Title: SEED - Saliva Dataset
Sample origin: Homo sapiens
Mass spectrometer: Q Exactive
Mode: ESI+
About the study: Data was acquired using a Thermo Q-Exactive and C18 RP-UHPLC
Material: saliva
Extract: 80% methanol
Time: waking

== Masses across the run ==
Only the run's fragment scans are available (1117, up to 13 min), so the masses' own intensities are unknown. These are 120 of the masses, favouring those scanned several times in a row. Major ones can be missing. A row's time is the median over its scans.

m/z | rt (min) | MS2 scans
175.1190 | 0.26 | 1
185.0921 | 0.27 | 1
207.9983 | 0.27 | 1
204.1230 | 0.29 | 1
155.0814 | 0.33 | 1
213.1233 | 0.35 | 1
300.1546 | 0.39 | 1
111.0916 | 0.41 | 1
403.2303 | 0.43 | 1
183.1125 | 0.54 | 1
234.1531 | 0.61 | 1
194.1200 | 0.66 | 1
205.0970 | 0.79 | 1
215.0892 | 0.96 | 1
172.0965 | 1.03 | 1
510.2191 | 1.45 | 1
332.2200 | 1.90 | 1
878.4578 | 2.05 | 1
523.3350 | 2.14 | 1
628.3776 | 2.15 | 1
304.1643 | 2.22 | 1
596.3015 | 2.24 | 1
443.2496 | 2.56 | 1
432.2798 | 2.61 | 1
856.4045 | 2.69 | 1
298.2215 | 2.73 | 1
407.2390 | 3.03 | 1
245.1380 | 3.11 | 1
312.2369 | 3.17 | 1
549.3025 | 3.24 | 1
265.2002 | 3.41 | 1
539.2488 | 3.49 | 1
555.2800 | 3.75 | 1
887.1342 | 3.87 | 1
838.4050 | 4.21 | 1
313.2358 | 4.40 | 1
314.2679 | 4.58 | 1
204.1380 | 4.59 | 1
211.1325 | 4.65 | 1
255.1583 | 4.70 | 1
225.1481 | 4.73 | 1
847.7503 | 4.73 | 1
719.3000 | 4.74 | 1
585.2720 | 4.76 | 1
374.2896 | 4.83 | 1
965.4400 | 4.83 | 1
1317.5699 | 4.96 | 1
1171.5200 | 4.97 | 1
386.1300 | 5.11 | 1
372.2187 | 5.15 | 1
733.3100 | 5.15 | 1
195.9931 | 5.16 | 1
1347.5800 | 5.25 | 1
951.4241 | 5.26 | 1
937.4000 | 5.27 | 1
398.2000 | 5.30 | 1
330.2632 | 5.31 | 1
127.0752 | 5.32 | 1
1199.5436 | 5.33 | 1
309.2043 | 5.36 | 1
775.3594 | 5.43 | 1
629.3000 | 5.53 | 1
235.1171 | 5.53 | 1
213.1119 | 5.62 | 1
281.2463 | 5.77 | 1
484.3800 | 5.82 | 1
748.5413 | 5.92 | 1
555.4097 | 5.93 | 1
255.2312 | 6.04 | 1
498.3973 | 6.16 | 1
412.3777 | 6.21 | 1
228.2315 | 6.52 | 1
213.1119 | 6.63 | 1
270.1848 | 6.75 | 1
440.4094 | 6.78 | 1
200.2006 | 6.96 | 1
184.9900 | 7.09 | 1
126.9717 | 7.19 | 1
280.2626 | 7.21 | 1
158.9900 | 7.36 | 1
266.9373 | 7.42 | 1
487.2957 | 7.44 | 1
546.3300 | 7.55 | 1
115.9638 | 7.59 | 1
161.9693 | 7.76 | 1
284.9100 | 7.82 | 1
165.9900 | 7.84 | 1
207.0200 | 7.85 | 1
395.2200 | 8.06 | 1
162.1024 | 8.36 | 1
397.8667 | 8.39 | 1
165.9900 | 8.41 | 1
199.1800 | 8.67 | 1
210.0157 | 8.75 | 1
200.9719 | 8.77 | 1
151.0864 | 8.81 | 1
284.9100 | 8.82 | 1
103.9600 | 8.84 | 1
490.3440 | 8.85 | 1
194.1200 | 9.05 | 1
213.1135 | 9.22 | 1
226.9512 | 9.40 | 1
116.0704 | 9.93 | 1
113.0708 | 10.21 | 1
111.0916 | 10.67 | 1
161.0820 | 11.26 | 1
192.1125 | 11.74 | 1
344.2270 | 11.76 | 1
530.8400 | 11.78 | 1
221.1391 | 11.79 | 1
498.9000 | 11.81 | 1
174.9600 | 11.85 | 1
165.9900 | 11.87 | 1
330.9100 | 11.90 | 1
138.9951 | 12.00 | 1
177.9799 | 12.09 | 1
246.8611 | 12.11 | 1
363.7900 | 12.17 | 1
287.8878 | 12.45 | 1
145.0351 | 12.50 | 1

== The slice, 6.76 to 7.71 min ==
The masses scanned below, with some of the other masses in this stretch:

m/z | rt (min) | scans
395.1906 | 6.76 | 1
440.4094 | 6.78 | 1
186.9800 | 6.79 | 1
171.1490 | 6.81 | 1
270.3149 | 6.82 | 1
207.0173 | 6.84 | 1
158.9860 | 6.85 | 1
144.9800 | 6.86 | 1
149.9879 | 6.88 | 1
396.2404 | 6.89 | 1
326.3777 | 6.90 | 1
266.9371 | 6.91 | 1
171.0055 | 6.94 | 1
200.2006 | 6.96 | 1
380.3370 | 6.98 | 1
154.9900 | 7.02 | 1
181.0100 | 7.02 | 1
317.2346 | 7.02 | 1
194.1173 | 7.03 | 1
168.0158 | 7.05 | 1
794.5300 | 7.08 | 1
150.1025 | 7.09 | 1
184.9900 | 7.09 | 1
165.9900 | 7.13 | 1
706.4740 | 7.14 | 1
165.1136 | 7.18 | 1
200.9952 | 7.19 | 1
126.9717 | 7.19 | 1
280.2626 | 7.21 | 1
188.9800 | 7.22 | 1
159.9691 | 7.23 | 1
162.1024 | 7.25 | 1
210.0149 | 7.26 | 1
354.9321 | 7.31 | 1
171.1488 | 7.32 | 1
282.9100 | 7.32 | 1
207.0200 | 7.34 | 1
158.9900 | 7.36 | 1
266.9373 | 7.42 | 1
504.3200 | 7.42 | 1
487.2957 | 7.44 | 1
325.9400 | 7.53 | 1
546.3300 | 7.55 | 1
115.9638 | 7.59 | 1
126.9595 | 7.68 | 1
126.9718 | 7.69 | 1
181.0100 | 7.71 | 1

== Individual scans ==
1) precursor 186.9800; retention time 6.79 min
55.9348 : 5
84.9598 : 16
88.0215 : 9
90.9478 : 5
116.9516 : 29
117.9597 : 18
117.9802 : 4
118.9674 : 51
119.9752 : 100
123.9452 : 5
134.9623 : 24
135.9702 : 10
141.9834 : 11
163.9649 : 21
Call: Likely inorganic or metal-containing ion.

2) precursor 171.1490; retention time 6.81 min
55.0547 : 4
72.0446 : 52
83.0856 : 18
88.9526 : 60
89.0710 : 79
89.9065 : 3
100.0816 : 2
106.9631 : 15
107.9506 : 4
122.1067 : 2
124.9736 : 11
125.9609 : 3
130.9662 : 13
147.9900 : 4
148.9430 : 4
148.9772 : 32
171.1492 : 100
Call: Likely formula C9H18N2O ([M+H]+, ion C9H19N2O+).
Structure candidates for C9H18N2O [M+H]+, most likely first:
31% 3-Cyclohexyl-1,1-dimethylurea, CN(C)C(=O)NC1CCCCC1
4% 1-Cyclohexyl-3-ethylurea, CCNC(=O)NC1CCCCC1
65% other
Assigned peaks:
55.0547 = C4H7+
72.0446 = C3H6NO+ (loss of C6H13N)
83.0856 = C6H11+ (loss of C3H8N2O)
89.0710 = C3H9N2O+ (loss of C6H10)
171.1492 = C9H19N2O+ (precursor)

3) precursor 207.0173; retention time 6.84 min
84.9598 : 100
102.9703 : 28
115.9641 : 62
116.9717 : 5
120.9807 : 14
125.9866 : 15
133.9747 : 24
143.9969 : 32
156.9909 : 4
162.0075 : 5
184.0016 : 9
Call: Likely inorganic or metal-containing ion.

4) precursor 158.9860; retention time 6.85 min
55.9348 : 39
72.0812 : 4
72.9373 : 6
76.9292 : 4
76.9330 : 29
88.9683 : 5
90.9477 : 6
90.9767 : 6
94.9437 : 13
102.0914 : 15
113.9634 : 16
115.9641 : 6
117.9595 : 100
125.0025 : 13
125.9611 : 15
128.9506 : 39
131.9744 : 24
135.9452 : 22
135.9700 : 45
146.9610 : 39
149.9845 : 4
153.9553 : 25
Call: Likely inorganic or metal-containing ion.

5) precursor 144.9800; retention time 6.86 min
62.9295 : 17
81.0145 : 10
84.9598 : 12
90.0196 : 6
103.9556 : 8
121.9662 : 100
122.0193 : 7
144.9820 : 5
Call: Likely inorganic or metal-containing ion.

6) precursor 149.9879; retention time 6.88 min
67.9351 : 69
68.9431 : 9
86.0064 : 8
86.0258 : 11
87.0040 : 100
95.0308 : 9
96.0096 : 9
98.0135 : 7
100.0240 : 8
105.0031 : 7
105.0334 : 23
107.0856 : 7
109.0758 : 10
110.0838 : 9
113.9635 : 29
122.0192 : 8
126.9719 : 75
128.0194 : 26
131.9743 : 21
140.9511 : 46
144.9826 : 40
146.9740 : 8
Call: Likely inorganic or metal-containing ion. This scan alone may not settle the call.

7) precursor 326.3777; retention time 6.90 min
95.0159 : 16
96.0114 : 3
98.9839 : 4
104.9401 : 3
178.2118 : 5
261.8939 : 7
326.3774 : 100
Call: Ion formula probably C22H48N+.

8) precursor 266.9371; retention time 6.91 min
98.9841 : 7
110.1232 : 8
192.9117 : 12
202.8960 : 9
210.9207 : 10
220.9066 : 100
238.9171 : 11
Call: Likely inorganic or metal-containing ion.

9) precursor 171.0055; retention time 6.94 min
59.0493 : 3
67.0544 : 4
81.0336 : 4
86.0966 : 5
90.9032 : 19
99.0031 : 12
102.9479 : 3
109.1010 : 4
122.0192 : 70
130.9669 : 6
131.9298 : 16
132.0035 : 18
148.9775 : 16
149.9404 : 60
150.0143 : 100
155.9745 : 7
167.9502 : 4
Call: Ion formula probably C8H4NaO3+. This ion alone may not settle the call. Much of the strong signal is not assigned to this ion.

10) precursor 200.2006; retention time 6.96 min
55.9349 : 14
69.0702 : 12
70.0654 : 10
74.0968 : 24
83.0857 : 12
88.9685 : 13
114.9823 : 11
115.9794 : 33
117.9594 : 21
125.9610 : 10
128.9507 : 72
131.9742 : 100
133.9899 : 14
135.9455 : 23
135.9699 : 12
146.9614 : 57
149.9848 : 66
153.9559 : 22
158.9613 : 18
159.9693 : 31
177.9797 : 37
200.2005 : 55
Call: Ion formula probably C12H26NO+. The call may need more than this one scan. Much of the strong signal is not assigned to this ion.

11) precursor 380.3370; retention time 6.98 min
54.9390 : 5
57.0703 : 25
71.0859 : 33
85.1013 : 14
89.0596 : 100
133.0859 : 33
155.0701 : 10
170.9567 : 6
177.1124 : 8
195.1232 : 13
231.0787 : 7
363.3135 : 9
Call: Likely 3,6,9,12-Tetraoxatetracosan-1-ol, CCCCCCCCCCCCOCCOCCOCCOCCO or a close isomer (C20H42O5, [M+NH4]+). Class: Organooxygen compounds.
Assigned peaks:
57.0703 = C4H9+
71.0859 = C5H11+
85.1013 = C6H13+
195.1232 = C8H19O5+

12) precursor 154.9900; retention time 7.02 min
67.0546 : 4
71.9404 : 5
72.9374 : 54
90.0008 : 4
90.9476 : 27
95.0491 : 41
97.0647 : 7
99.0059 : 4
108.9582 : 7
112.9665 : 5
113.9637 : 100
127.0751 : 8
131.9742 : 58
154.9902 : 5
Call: Likely inorganic or metal-containing ion.

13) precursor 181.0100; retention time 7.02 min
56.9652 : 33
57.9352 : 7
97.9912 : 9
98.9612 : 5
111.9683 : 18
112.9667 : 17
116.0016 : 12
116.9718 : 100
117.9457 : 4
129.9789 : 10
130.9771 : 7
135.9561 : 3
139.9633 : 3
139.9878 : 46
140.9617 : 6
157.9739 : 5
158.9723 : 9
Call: Likely inorganic or metal-containing ion.

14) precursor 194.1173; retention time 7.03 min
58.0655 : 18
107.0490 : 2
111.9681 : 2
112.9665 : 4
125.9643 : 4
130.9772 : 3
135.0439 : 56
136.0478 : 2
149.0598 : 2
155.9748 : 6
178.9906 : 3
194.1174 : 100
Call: The ion is C11H16NO2+. This scan alone may not settle the call.
Assigned peaks:
58.0655 = C3H8N+
135.0439 = C8H7O2+ (loss of C3H9N)
194.1174 = C11H16NO2+ (precursor)

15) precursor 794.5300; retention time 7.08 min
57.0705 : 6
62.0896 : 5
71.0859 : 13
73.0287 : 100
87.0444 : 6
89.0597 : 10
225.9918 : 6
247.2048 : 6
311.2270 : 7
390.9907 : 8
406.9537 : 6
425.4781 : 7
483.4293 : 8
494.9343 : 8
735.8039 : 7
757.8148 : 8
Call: Likely formula C40H72O14 ([M+NH4]+, ion C40H76NO14+).
Structure candidates for C40H72O14 [M+NH4]+, most likely first:
12% CCCCCCCCCc1ccc(OCCOCCOCCOCCOCCOCCOCCOCCOCCOCCOCCOCC(=O)OC)cc1
10% CCCCCCCCCc1ccc(OCCOCCOCCOCCOCCOCCOCCOCCOCCOCCOCCOCCC(=O)O)cc1
6% CCCCCCCCCc1ccc(OCCOCCOCCOCCOCCOCCOCCOCCOCCOCCOCCOCCOC=O)cc1 (in silico)
72% other
Assigned peaks:
57.0705 = C4H9+
71.0859 = C5H11+
73.0287 = C3H5O2+
87.0444 = C4H7O2+
89.0597 = C4H9O2+
247.2048 = C17H27O+

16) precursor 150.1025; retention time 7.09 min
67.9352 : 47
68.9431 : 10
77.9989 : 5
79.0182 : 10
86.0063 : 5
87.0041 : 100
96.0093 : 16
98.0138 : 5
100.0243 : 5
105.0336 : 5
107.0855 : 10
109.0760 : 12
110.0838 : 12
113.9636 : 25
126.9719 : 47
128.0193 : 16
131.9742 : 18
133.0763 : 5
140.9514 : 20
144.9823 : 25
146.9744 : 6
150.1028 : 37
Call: The ion is C8H12N3+. This scan alone may not settle the call. Much of the strong signal is not assigned to this ion.

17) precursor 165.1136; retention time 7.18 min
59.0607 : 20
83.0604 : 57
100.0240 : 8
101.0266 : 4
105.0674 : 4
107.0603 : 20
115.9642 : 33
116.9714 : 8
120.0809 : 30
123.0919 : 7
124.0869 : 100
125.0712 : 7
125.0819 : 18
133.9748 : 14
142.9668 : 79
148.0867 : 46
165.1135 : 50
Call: The ion is C8H13N4+.
Assigned peaks:
59.0607 = C2H7N2+
83.0604 = C4H7N2+ (loss of C4H6N2)
107.0603 = C6H7N2+ (loss of C2H6N2)
123.0919 = C7H11N2+ (loss of CH2N2)
124.0869 = C6H10N3+ (loss of C2H3N)
125.0819 = C5H9N4+ (loss of C3H4)
148.0867 = C8H10N3+ (loss of NH3)
165.1135 = C8H13N4+ (precursor)

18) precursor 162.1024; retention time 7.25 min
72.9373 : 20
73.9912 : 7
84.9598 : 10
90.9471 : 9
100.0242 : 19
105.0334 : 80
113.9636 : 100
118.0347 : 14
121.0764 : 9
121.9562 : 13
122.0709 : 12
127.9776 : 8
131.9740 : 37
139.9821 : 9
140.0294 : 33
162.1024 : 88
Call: Ion formula probably C9H12N3+. The call may need more than this one scan. Much of the strong signal is not assigned to this ion.

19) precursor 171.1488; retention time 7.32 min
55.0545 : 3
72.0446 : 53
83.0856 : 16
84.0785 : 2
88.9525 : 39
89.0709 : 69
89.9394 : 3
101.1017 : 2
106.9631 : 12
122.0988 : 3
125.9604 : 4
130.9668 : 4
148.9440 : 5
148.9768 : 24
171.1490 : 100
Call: The ion is C9H19N2O+.
Structure candidates for C9H18N2O [M+H]+, most likely first:
37% 3-Cyclohexyl-1,1-dimethylurea, CN(C)C(=O)NC1CCCCC1
63% other
Assigned peaks:
72.0446 = C3H6NO+ (loss of C6H13N)
83.0856 = C6H11+ (loss of C3H8N2O)
89.0709 = C3H9N2O+ (loss of C6H10)
171.1490 = C9H19N2O+ (precursor)

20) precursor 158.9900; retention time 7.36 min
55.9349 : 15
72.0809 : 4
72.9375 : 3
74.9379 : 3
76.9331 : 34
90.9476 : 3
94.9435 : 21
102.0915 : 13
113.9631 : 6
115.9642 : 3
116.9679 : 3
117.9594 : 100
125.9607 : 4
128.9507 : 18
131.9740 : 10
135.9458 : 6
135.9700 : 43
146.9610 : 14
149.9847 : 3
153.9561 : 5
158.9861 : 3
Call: Likely inorganic or metal-containing ion.

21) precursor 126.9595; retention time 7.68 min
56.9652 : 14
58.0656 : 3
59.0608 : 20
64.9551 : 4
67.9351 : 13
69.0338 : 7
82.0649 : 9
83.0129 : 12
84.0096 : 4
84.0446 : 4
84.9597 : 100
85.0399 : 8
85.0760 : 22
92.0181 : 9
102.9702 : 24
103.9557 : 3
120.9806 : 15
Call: No formula scored well. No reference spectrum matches.

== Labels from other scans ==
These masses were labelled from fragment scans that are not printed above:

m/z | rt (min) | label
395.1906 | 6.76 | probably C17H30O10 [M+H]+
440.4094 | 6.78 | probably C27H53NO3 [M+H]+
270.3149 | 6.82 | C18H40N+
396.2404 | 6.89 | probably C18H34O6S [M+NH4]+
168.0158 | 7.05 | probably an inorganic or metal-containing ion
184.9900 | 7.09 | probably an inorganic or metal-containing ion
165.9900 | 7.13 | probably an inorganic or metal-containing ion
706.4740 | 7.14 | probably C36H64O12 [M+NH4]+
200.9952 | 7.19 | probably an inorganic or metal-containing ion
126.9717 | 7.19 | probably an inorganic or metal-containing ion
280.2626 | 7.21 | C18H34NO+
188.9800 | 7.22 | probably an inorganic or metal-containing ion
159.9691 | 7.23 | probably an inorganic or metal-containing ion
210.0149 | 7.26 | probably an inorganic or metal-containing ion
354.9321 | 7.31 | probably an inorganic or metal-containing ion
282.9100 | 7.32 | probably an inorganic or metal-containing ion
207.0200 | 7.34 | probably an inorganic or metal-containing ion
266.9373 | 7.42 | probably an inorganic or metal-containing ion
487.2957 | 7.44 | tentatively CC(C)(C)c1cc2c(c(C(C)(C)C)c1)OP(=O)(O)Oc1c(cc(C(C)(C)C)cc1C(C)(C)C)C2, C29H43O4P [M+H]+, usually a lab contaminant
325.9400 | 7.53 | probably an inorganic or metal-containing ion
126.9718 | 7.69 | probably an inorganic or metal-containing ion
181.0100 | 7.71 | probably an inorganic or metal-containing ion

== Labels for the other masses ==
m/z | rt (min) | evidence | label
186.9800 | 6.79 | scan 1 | probably an inorganic or metal-containing ion
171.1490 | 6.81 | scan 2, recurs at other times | probably C9H18N2O [M+H]+ (perhaps background, or a peak's tail)
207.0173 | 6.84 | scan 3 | probably an inorganic or metal-containing ion
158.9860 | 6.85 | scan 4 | probably an inorganic or metal-containing ion
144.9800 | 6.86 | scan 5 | probably an inorganic or metal-containing ion
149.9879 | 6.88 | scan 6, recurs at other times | probably an inorganic or metal-containing ion (perhaps background, or a peak's tail)
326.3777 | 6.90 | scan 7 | tentatively C22H48N+
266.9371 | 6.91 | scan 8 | probably an inorganic or metal-containing ion
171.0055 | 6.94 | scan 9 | tentatively C8H4NaO3+ (the spectrum may be mixed)
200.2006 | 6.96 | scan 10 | tentatively C12H26NO+ (the spectrum may be mixed)
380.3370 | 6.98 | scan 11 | likely 3,6,9,12-Tetraoxatetracosan-1-ol or an isomer, C20H42O5 [M+NH4]+, usually a lab contaminant
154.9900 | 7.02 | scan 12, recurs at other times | probably an inorganic or metal-containing ion (perhaps background, or a peak's tail)
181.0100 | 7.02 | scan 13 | probably an inorganic or metal-containing ion
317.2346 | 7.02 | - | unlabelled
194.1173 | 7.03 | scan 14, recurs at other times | probably C11H16NO2+ (perhaps background, or a peak's tail)
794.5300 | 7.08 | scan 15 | probably C40H72O14 [M+NH4]+
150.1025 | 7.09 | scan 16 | probably C8H12N3+ (the spectrum may be mixed)
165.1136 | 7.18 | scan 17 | C8H13N4+
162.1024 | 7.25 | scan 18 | tentatively C9H12N3+ (the spectrum may be mixed)
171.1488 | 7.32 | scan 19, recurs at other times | C9H19N2O+ (perhaps background, or a peak's tail)
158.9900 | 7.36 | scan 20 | probably an inorganic or metal-containing ion
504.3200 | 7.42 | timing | probably [M+NH4]+ of the molecule that gives 487.2957 (C29H43O4P), usually a lab contaminant
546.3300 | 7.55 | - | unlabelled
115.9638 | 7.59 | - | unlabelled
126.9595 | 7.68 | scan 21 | unlabelled

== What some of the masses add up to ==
- At 7.44 min, 2 masses probably come from one molecule, tentatively CC(C)(C)c1cc2c(c(C(C)(C)C)c1)OP(=O)(O)Oc1c(cc(C(C)(C)C)cc1C(C)(C)C)C2 (C29H43O4P), usually a lab contaminant: 487.2957 [M+H]+ and 504.3200 [M+NH4]+.